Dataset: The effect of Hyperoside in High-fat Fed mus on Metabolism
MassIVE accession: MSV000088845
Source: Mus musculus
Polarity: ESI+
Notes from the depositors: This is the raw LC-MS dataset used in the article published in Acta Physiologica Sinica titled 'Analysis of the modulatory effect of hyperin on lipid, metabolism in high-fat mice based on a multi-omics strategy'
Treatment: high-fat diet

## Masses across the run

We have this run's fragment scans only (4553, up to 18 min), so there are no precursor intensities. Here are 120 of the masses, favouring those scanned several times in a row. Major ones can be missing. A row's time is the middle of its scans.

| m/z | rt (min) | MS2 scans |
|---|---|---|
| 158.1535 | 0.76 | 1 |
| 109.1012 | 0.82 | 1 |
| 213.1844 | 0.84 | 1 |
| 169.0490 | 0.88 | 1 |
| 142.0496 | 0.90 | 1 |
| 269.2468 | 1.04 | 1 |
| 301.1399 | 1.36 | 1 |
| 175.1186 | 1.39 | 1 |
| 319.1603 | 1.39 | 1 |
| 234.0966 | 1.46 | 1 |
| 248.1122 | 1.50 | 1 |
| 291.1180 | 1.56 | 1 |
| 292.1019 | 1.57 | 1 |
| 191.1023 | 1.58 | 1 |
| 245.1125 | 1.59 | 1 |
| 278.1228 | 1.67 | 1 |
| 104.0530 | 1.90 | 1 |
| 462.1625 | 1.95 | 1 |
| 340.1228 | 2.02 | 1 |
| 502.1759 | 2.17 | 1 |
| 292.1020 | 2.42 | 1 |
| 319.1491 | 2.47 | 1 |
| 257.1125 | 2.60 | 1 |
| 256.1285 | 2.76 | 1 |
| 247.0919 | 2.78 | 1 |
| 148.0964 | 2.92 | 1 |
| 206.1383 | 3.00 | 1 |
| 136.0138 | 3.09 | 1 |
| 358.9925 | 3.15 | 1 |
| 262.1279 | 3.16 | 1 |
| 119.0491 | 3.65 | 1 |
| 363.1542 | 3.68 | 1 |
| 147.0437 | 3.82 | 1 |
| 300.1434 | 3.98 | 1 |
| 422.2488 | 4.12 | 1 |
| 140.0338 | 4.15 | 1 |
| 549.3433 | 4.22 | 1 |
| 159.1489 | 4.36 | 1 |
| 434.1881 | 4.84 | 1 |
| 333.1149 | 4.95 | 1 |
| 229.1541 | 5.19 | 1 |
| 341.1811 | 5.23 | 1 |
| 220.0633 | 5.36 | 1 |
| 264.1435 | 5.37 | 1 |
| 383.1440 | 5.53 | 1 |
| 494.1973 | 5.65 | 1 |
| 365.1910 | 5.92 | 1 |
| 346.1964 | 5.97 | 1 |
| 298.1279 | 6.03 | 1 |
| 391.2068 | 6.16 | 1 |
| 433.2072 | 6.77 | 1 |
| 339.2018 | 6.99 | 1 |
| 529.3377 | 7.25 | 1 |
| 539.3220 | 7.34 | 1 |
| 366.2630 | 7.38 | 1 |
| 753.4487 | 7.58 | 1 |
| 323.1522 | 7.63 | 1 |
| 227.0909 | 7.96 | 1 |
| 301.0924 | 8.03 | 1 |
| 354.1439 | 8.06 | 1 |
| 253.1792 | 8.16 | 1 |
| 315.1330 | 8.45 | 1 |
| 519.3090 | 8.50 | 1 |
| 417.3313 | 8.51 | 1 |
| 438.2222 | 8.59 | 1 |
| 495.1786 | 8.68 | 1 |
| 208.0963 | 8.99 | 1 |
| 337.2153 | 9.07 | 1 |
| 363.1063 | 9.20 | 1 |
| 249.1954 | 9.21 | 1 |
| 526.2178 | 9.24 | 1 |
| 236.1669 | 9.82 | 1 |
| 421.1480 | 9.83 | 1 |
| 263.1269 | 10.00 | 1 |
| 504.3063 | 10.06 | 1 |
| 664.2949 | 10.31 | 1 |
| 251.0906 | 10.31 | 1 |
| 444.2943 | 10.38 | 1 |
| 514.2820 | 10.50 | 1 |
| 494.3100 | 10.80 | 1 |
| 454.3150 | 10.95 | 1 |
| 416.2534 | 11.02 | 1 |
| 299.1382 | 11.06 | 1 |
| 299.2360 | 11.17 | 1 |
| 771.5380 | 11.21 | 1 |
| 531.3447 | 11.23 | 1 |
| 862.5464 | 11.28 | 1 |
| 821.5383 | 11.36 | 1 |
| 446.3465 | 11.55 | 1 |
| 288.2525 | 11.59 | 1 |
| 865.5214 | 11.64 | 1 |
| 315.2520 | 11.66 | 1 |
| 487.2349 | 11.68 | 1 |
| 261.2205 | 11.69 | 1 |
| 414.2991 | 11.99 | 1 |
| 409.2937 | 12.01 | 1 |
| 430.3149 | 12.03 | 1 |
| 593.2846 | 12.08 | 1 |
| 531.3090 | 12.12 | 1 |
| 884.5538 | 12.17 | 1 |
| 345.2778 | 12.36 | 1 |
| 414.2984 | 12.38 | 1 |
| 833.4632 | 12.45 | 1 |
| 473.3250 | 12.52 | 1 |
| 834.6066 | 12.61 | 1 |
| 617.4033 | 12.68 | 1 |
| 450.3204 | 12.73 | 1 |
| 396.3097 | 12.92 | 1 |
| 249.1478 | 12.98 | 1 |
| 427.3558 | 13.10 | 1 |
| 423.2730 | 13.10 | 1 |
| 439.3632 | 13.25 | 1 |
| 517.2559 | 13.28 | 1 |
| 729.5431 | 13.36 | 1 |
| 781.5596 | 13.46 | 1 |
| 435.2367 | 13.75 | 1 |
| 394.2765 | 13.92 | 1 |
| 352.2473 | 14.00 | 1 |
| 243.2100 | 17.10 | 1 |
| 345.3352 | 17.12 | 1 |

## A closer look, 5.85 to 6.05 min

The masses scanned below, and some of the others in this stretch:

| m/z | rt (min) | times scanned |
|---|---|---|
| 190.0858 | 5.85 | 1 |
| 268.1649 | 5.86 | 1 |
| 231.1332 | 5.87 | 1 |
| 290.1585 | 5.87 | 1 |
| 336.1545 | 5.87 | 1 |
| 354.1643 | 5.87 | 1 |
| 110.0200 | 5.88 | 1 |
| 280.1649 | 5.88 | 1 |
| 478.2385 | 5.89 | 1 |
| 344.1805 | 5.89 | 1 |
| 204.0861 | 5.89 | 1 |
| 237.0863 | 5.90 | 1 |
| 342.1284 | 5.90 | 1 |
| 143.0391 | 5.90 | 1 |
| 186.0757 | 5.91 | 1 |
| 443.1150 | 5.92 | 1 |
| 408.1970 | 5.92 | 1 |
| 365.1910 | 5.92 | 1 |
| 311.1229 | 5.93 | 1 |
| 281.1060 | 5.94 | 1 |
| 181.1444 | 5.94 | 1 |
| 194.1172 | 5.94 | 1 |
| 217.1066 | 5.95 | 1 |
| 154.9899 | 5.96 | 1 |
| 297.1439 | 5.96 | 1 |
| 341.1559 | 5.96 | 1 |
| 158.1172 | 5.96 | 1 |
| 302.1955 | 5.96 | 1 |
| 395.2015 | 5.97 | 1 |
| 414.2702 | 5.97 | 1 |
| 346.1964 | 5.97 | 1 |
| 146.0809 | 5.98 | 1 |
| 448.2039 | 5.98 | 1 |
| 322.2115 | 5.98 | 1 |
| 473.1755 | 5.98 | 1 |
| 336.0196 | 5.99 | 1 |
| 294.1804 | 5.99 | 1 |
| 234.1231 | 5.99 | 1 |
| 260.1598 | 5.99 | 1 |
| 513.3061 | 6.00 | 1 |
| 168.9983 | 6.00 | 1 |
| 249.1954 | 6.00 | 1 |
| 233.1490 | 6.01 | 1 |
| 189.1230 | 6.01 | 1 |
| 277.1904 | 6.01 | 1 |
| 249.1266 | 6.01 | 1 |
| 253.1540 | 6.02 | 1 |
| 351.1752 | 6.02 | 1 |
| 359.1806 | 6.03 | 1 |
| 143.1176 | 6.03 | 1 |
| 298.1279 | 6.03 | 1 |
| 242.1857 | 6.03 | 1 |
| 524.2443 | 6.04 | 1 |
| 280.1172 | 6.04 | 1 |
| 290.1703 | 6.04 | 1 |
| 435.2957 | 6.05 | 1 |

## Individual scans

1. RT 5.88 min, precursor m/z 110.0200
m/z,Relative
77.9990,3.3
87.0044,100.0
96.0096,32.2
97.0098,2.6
Likely inorganic or metal-containing ion. (p = 0.92)

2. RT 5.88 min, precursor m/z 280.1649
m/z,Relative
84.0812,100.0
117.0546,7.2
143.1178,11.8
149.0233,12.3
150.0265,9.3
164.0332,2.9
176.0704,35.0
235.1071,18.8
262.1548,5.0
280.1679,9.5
The ion is C14H22N3O3+. (p = 0.98).
Peak formulas, by exact mass: 84.0812 C5H10N+ | 117.0546 C5H9O3+ | 143.1178 C7H15N2O+ | 149.0233 C8H5O3+ | 176.0704 C10H10NO2+ | 235.1071 C12H15N2O3+ | 262.1548 C14H20N3O2+ | 280.1679 C14H22N3O3+ precursor

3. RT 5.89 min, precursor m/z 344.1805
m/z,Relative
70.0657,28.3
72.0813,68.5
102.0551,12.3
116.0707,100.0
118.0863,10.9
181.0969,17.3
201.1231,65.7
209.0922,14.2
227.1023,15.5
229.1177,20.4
Ion C15H26N3O6+, likely [M+H]+ of C15H25N3O6; structure open. (p = 0.99). Likely class: Carboxylic acids and derivatives.
Peak formulas, by exact mass: 70.0657 C4H8N+ | 72.0813 C4H10N+ | 102.0551 C4H8NO2+ | 116.0707 C5H10NO2+ | 118.0863 C5H12NO2+ | 181.0969 C9H13N2O2+ | 201.1231 C9H17N2O3+ | 209.0922 C10H13N2O3+ | 227.1023 C10H15N2O4+ | 229.1177 C10H17N2O4+
Ranked candidates for C15H25N3O6 [M+H]+: 0.38 Val-Glu-Pro, CC(C)C(N)C(=O)NC(CCC(=O)O)C(=O)N1CCCC1C(=O)O | 0.11 Glu-Val-Pro, CC(C)C(NC(=O)C(N)CCC(=O)O)C(=O)N1CCCC1C(=O)O | 0.51 none of these

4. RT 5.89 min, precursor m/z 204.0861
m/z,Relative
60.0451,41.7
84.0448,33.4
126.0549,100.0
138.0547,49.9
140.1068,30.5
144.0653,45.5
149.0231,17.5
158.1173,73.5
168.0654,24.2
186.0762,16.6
The ion is C8H14NO5+. (p = 1.00).
Peak formulas, by exact mass: 60.0451 C2H6NO+ | 84.0448 C4H6NO+ | 126.0549 C6H8NO2+ | 138.0547 C7H8NO2+ | 144.0653 C6H10NO3+ | 168.0654 C8H10NO3+ | 186.0762 C8H12NO4+

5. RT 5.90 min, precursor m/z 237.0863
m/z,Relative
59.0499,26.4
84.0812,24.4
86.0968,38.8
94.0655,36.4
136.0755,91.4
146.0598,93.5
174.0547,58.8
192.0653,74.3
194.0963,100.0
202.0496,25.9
The ion is C11H13N2O4+. (p = 1.00).
Peak formulas, by exact mass: 59.0499 C3H7O+ | 84.0812 C5H10N+ | 94.0655 C6H8N+ | 136.0755 C8H10NO+ | 146.0598 C9H8NO+ | 174.0547 C10H8NO2+ | 192.0653 C10H10NO3+ | 202.0496 C11H8NO3+

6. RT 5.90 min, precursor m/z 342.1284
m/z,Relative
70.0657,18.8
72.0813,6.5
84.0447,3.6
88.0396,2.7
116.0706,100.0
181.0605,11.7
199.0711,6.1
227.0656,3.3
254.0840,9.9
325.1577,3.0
Ion C14H20N3O7+, likely [M+H]+ of C14H19N3O7; structure open. (p = 0.89).
Peak formulas, by exact mass: 70.0657 C4H8N+ | 72.0813 C4H10N+ | 116.0706 C5H10NO2+ | 181.0605 C8H9N2O3+ | 199.0711 C8H11N2O4+
Ranked candidates: 0.21 O=C(O)CC(NC(=O)C1CCC(=O)N1)C(=O)N1CCCC1C(=O)O as [M+H]+ (in silico) | 0.03 Glu-Asp-Pro, NC(CCC(=O)O)C(=O)NC(CC(=O)O)C(=O)N1CCCC1C(=O)O as [M+H-H2O]+ | 0.76 none of these

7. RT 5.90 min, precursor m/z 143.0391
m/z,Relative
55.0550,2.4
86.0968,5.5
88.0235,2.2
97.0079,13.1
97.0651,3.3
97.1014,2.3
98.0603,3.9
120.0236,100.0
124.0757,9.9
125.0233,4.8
Formula: undetermined. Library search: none.

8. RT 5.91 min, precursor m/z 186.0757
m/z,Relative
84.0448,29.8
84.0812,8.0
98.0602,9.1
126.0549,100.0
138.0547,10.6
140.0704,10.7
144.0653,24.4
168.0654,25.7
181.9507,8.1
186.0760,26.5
The ion is C8H12NO4+. (p = 1.00).
Peak formulas, by exact mass: 84.0448 C4H6NO+ | 84.0812 C5H10N+ | 98.0602 C5H8NO+ | 126.0549 C6H8NO2+ | 138.0547 C7H8NO2+ | 140.0704 C7H10NO2+ | 144.0653 C6H10NO3+ | 168.0654 C8H10NO3+ | 186.0760 C8H12NO4+ precursor

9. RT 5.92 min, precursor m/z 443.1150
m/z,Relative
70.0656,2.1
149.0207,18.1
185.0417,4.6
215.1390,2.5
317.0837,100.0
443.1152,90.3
[M+Na]+ of C17H24O12; probably Cc1occc(=O)c1OC1OC(COC2OCC(O)(CO)C2O)C(O)C(O)C1O or a near isomer. (p = 0.80).
Peak formulas, by exact mass: 149.0207 C6H6NaO3+ | 185.0417 C6H10NaO5+ | 317.0837 C11H18NaO9+ | 443.1152 C17H24NaO12+ precursor
Ranked candidates for C17H24O12 [M+Na]+: 0.12 Cc1occc(=O)c1OC1OC(COC2OCC(O)(CO)C2O)C(O)C(O)C1O | 0.12 Cc1occc(=O)c1OC1OC(COC2OCC(O)C(O)C2O)C(O)C(O)C1O | 0.76 none of these

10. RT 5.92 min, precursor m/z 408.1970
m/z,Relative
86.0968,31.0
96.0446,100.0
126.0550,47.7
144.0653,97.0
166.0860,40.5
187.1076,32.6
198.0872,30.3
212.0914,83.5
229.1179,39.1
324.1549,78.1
Ion C16H30N3O9+, likely [M+H]+ of C16H29N3O9; structure open. (p = 0.95).
Peak formulas, by exact mass: 86.0968 C5H12N+ | 96.0446 C5H6NO+ | 126.0550 C6H8NO2+ | 144.0653 C6H10NO3+ | 166.0860 C9H12NO2+ | 187.1076 C8H15N2O3+ | 198.0872 C8H12N3O3+ | 212.0914 C10H14NO4+ | 229.1179 C10H17N2O4+ | 324.1549 C15H22N3O5+

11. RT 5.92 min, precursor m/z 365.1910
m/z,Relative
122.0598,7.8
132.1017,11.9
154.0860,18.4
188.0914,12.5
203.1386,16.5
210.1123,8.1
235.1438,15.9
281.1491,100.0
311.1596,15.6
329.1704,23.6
Tentative composition C15H29N2O8+. (p = 0.84).
Peak formulas, by exact mass: 122.0598 C7H8NO+ | 132.1017 C6H14NO2+ | 154.0860 C8H12NO2+ | 188.0914 C8H14NO4+ | 203.1386 C9H19N2O3+ | 235.1438 C13H19N2O2+ | 281.1491 C14H21N2O4+ | 311.1596 C15H23N2O5+ | 329.1704 C15H25N2O6+

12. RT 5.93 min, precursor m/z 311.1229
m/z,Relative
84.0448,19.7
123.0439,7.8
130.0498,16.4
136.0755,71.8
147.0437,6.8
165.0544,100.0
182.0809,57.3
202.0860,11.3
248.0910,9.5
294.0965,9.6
[M+H]+, C14H18N2O6, NC(CCC(=O)NC(Cc1ccc(O)cc1)C(=O)O)C(=O)O, Glutamyltyrosine [level 2]. (Organic acids and derivatives > Carboxylic acids and derivatives).
Peak formulas, by exact mass: 84.0448 C4H6NO+ | 123.0439 C7H7O2+ | 130.0498 C5H8NO3+ (piece *C(=O)CCC(N)C(=O)O) | 136.0755 C8H10NO+ tyrosine immonium | 147.0437 C9H7O2+ | 165.0544 C9H9O3+ (piece *C(Cc1ccc(O)cc1)C(=O)O) | 182.0809 C9H12NO3+ (piece *NC(Cc1ccc(O)cc1)C(=O)O) | 202.0860 C12H12NO2+ | 248.0910 C13H14NO4+ | 294.0965 C14H16NO6+

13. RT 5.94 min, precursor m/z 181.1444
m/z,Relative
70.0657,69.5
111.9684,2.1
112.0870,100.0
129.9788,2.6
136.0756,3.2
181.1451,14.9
The ion is C9H17N4+. (p = 0.99).
Peak formulas, by exact mass: 70.0657 C4H8N+ | 112.0870 C5H10N3+ | 181.1451 C9H17N4+ precursor

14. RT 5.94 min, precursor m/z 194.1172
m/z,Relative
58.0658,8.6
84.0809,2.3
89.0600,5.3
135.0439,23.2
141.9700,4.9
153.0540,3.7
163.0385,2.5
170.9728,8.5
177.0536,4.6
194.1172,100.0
Ion C11H16NO2+, likely [M+H]+ of C11H15NO2; structure open. (p = 0.77).
Peak formulas, by exact mass: 58.0658 C3H8N+ | 84.0809 C5H10N+ | 135.0439 C8H7O2+ | 194.1172 C11H16NO2+ precursor

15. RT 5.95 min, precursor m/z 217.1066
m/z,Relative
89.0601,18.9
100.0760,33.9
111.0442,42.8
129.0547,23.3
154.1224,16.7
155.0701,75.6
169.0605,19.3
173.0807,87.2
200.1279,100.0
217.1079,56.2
Fragments with one fitting formula: 173.0807 C8H13O4+, 155.0701 C8H11O3+, 154.1224 C9H16NO+, 129.0547 C6H9O3+, 111.0442 C6H7O2+, 100.0760 C5H10NO+, 89.0601 C4H9O2+. Commonly read as 89.0601 (polyethylene glycol unit), though other structures fit. Formula: undetermined. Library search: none.

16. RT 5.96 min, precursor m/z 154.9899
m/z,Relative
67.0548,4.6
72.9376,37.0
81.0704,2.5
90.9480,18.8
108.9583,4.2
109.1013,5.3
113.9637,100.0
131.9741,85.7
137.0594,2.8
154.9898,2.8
Likely inorganic or metal-containing ion. (p = 0.80)

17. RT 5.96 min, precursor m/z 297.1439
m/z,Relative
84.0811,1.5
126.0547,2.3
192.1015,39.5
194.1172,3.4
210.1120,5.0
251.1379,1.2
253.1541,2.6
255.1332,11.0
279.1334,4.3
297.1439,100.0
The ion is C14H21N2O5+. Another ion of the same compound would help confirm this. (p = 0.93).
Peak formulas, by exact mass: 126.0547 C6H8NO2+ | 192.1015 C11H14NO2+ | 194.1172 C11H16NO2+ | 210.1120 C11H16NO3+ | 253.1541 C13H21N2O3+ | 255.1332 C12H19N2O4+ | 279.1334 C14H19N2O4+ | 297.1439 C14H21N2O5+ precursor

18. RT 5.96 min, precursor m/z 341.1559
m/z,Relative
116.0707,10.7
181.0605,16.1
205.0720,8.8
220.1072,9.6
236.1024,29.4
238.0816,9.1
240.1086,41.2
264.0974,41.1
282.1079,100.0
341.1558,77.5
Tentative composition C15H26NaO7+. The call may need more than this one scan. (p = 0.59)

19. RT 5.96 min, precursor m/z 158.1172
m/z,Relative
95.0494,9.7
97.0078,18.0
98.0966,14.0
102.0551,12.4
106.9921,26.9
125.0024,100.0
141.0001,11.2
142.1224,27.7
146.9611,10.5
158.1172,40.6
Tentative composition C8H16NO2+. Much of the strong signal is not assigned to this ion.

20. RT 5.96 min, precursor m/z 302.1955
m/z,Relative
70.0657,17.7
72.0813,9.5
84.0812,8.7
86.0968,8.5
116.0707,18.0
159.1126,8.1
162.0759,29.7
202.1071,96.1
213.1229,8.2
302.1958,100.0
[M+H]+ of C15H27NO5; best candidate, uncertain: CC1(C)CC(O)CC(C)(C)N1CCOC(=O)CCC(=O)O. (p = 0.70).
Peak formulas, by exact mass: 70.0657 C4H8N+ | 72.0813 C4H10N+ | 84.0812 C5H10N+ | 86.0968 C5H12N+ | 116.0707 C5H10NO2+ | 162.0759 C6H12NO4+ | 202.1071 C9H16NO4+ | 302.1958 C15H28NO5+ precursor
Ranked candidates for C15H27NO5 [M+H]+: 0.70 CC1(C)CC(O)CC(C)(C)N1CCOC(=O)CCC(=O)O | 0.30 none of these

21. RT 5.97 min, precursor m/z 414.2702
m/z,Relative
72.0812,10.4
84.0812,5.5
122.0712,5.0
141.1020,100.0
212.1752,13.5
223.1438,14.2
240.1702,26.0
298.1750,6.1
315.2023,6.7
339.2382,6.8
Ion C19H36N5O5+, likely [M+H]+ of C19H35N5O5; structure open. (p = 0.73).
Peak formulas, by exact mass: 72.0812 C4H10N+ | 84.0812 C5H10N+ | 122.0712 C6H8N3+ | 141.1020 C7H13N2O+ | 212.1752 C11H22N3O+ | 223.1438 C12H19N2O2+ | 240.1702 C12H22N3O2+ | 298.1750 C14H24N3O4+ | 315.2023 C14H27N4O4+ | 339.2382 C17H31N4O3+

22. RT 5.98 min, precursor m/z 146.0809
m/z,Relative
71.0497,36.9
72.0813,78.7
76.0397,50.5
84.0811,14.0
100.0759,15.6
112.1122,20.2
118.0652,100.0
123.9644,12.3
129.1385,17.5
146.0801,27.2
The ion is C6H12NO3+. (p = 1.00). Likely class: Carboxylic acids and derivatives.
Peak formulas, by exact mass: 71.0497 C4H7O+ | 72.0813 C4H10N+ | 76.0397 C2H6NO2+ | 84.0811 C5H10N+ | 100.0759 C5H10NO+ | 146.0801 C6H12NO3+ precursor

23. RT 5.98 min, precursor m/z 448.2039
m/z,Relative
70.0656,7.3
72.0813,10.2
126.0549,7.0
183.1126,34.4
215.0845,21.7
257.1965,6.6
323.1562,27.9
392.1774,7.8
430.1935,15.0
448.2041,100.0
Mass differences fit H2O to 430.1935. Fragments with one fitting formula: 126.0549 C6H8NO2+. Formula: undetermined. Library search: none.

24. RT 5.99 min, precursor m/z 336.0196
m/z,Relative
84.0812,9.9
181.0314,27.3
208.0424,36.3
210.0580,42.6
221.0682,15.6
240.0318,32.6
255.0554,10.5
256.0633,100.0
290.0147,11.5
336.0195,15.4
Mass differences fit CH2O2 to 290.0147, SO3 to 256.0633. Tentative formulas, best first: C11H14NO7S2+ 0.81. Top candidate: [M+H]+ of C11H13NO7S2. Under C11H14NO7S2+: assigned ions: 290.0147 C10H12NO5S2+, 256.0633 C11H14NO4S+, 240.0318 C10H10NO4S+, 210.0580 C10H12NO2S+, 208.0424 C10H10NO2S+, 181.0314 C9H9O2S+, 84.0812 C5H10N+. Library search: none.

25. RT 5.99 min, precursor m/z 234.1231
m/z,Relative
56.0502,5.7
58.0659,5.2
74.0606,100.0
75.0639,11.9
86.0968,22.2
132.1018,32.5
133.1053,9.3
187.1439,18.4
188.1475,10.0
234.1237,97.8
Tentative composition C12H16N3O2+. The call may need more than this one scan. (p = 0.83).
Peak formulas, by exact mass: 56.0502 C3H6N+ | 58.0659 C3H8N+ | 74.0606 C3H8NO+ | 86.0968 C5H12N+ | 234.1237 C12H16N3O2+ precursor

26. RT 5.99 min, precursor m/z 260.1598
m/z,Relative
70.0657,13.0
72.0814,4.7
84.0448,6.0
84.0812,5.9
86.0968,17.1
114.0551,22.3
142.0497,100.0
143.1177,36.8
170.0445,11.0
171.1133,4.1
Ion C11H22N3O4+, likely [M+H]+ of C11H21N3O4; structure open. (p = 0.91).
Peak formulas, by exact mass: 70.0657 C4H8N+ | 72.0814 C4H10N+ | 84.0448 C4H6NO+ | 84.0812 C5H10N+ | 86.0968 C5H12N+ | 114.0551 C5H8NO2+ | 142.0497 C6H8NO3+ | 143.1177 C7H15N2O+ | 171.1133 C8H15N2O2+

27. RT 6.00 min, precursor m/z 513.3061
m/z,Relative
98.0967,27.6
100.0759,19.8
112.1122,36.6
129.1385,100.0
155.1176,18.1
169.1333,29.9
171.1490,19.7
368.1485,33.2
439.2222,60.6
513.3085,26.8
Fragments with one fitting formula: 171.1490 C9H19N2O+, 169.1333 C9H17N2O+, 155.1176 C8H15N2O+, 129.1385 C7H17N2+, 112.1122 C7H14N+, 100.0759 C5H10NO+, 98.0967 C6H12N+. Tentative formulas, best first: C28H41N4O5+ 0.47. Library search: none.

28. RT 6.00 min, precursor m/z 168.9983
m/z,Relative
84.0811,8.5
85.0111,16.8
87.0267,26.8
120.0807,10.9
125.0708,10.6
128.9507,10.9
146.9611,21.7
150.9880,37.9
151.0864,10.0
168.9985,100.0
Mass differences fit H2O to 150.9880. Formula: undetermined. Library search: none.

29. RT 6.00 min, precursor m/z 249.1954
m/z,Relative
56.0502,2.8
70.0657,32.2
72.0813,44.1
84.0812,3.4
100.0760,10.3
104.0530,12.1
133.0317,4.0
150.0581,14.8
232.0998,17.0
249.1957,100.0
Ion C15H25N2O+, likely [M+H]+ of C15H24N2O; structure open. (p = 0.74).
Peak formulas, by exact mass: 56.0502 C3H6N+ | 70.0657 C4H8N+ | 72.0813 C4H10N+ | 84.0812 C5H10N+ | 100.0760 C5H10NO+ | 249.1957 C15H25N2O+ precursor

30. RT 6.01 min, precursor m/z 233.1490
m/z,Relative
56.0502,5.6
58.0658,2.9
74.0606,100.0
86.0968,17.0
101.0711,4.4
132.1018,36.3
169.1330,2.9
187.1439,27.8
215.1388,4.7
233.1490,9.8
The ion is C10H21N2O4+. (p = 1.00). Likely class: Carboxylic acids and derivatives.
Peak formulas, by exact mass: 56.0502 C3H6N+ | 74.0606 C3H8NO+ | 86.0968 C5H12N+ | 101.0711 C4H9N2O+ | 132.1018 C6H14NO2+ | 187.1439 C9H19N2O2+ | 215.1388 C10H19N2O3+ | 233.1490 C10H21N2O4+ precursor

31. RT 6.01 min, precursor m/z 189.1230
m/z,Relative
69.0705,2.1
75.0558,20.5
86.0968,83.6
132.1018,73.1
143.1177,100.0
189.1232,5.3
Ion C8H17N2O3+, likely [M+H]+ of C8H16N2O3; structure open. (p = 0.97). Likely class: Carboxylic acids and derivatives.
Peak formulas, by exact mass: 75.0558 C2H7N2O+ | 86.0968 C5H12N+ | 132.1018 C6H14NO2+ | 143.1177 C7H15N2O+ | 189.1232 C8H17N2O3+ precursor
Ranked candidates for C8H16N2O3 [M+H]+: 0.15 Gly-Ile, CCC(C)C(NC(=O)CN)C(=O)O | 0.12 Gly-Leu, CC(C)CC(NC(=O)CN)C(=O)O | 0.73 none of these

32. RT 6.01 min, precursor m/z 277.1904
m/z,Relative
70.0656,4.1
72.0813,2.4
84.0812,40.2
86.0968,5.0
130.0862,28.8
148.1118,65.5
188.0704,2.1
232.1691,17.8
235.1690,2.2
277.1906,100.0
The ion is C16H25N2O2+. (p = 0.99).
Peak formulas, by exact mass: 70.0656 C4H8N+ | 84.0812 C5H10N+ | 86.0968 C5H12N+ | 130.0862 C6H12NO2+ | 148.1118 C10H14N+ | 232.1691 C15H22NO+ | 277.1906 C16H25N2O2+ precursor

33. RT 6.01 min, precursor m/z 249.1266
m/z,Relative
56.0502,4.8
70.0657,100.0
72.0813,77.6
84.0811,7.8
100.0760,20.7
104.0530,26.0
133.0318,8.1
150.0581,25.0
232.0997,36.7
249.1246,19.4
[M+H]+ of C10H20N2O3S; probably CSCCC(NC(=O)C(N)C(C)C)C(=O)O or a near isomer. (p = 0.71).
Peak formulas, by exact mass: 56.0502 C3H6N+ | 70.0657 C4H8N+ | 72.0813 C4H10N+ | 84.0811 C5H10N+ | 100.0760 C5H10NO+ | 104.0530 C4H10NS+ | 133.0318 C5H9O2S+ | 150.0581 C5H12NO2S+ | 232.0997 C10H18NO3S+ | 249.1246 C10H21N2O3S+ precursor

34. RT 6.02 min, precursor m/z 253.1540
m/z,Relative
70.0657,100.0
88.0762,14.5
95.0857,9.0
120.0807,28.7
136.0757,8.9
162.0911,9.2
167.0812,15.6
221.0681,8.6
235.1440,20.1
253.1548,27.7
The ion is C13H21N2O3+. (p = 0.98).
Peak formulas, by exact mass: 70.0657 C4H8N+ | 88.0762 C4H10NO+ | 95.0857 C7H11+ | 120.0807 C8H10N+ | 136.0757 C8H10NO+ | 162.0911 C10H12NO+ | 167.0812 C8H11N2O2+ | 235.1440 C13H19N2O2+ | 253.1548 C13H21N2O3+ precursor

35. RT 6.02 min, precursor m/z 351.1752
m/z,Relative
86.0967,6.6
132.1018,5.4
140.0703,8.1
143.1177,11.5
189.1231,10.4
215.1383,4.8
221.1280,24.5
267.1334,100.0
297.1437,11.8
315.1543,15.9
Ion C14H27N2O8+, likely [M+H]+ of C14H26N2O8; structure open. (p = 0.97). Likely class: Carboxylic acids and derivatives.
Peak formulas, by exact mass: 86.0967 C5H12N+ | 132.1018 C6H14NO2+ | 140.0703 C7H10NO2+ | 143.1177 C7H15N2O+ | 189.1231 C8H17N2O3+ | 215.1383 C10H19N2O3+ | 221.1280 C12H17N2O2+ | 267.1334 C13H19N2O4+ | 297.1437 C14H21N2O5+ | 315.1543 C14H23N2O6+

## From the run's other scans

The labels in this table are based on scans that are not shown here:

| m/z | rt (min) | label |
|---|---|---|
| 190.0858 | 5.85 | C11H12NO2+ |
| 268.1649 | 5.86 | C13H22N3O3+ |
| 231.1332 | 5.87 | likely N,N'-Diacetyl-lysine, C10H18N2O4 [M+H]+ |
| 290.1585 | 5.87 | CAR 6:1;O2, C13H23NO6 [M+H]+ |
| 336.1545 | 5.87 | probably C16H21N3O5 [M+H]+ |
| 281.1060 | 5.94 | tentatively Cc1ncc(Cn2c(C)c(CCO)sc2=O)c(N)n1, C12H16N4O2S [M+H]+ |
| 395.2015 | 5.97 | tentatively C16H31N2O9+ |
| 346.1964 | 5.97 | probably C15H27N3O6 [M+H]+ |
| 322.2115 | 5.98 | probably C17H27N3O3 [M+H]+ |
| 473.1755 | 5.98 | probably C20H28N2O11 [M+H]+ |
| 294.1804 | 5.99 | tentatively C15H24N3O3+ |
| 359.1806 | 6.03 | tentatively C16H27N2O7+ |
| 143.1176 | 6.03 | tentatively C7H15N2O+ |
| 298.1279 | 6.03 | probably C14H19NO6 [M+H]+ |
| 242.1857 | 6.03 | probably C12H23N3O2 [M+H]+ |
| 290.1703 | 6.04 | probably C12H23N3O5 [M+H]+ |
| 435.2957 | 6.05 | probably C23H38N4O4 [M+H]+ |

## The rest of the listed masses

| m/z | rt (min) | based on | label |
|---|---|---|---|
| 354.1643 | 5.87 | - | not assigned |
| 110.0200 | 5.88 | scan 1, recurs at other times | probably an inorganic or metal-containing ion (perhaps background, or a peak's tail) |
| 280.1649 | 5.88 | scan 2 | C14H22N3O3+ |
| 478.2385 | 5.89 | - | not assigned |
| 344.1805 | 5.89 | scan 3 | probably C15H25N3O6 [M+H]+ |
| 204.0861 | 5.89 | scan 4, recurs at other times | C8H14NO5+ (perhaps background, or a peak's tail) |
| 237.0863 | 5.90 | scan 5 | C11H13N2O4+ |
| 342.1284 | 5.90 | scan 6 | probably C14H19N3O7 [M+H]+ |
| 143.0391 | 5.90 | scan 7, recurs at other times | not assigned (perhaps background, or a peak's tail) |
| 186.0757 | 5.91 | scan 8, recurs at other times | C8H12NO4+ (perhaps background, or a peak's tail) |
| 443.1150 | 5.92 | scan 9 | likely Cc1occc(=O)c1OC1OC(COC2OCC(O)(CO)C2O)C(O)C(O)C1O or an isomer, C17H24O12 [M+Na]+ |
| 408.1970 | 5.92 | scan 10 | probably C16H29N3O9 [M+H]+ |
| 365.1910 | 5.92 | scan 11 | tentatively C15H29N2O8+ |
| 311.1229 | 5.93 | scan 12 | putatively Glutamyltyrosine, C14H18N2O6 [M+H]+ |
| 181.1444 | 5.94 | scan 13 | C9H17N4+ |
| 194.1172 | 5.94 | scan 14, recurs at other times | probably C11H15NO2 [M+H]+ (perhaps background, or a peak's tail) |
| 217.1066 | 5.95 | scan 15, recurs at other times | not assigned (perhaps background, or a peak's tail) |
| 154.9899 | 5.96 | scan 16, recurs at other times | probably an inorganic or metal-containing ion (perhaps background, or a peak's tail) |
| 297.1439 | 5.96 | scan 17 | probably C14H21N2O5+ |
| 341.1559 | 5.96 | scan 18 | tentatively C15H26NaO7+ |
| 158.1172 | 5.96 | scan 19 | tentatively C8H16NO2+ (the spectrum may be mixed) |
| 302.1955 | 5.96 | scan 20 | tentatively CC1(C)CC(O)CC(C)(C)N1CCOC(=O)CCC(=O)O, C15H27NO5 [M+H]+, usually a lab contaminant |
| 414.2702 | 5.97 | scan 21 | probably C19H35N5O5 [M+H]+ |
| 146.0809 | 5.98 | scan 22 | C6H12NO3+ |
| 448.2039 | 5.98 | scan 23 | not assigned |
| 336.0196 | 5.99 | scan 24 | not assigned |
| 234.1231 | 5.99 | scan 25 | tentatively C12H16N3O2+ |
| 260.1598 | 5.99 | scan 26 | probably C11H21N3O4 [M+H]+ |
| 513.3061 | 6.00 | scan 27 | not assigned |
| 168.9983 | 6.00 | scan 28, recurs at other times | not assigned (perhaps background, or a peak's tail) |
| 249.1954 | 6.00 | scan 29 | probably C15H24N2O [M+H]+ |
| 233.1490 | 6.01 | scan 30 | C10H21N2O4+ |
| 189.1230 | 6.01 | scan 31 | probably C8H16N2O3 [M+H]+ |
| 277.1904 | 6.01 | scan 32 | C16H25N2O2+ |
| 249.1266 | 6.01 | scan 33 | likely CSCCC(NC(=O)C(N)C(C)C)C(=O)O or an isomer, C10H20N2O3S [M+H]+ |
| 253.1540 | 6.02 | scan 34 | C13H21N2O3+ |
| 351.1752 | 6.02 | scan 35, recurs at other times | probably C14H26N2O8 [M+H]+ (perhaps background, or a peak's tail) |
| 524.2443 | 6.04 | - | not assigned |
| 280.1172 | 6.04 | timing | probably [M+H-H2O]+ of the molecule that gives 298.1279 (C14H19NO6) |

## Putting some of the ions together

- At 6.03 min, 2 masses probably come from one molecule, C14H19NO6: 298.1279 [M+H]+ and 280.1172 [M+H-H2O]+.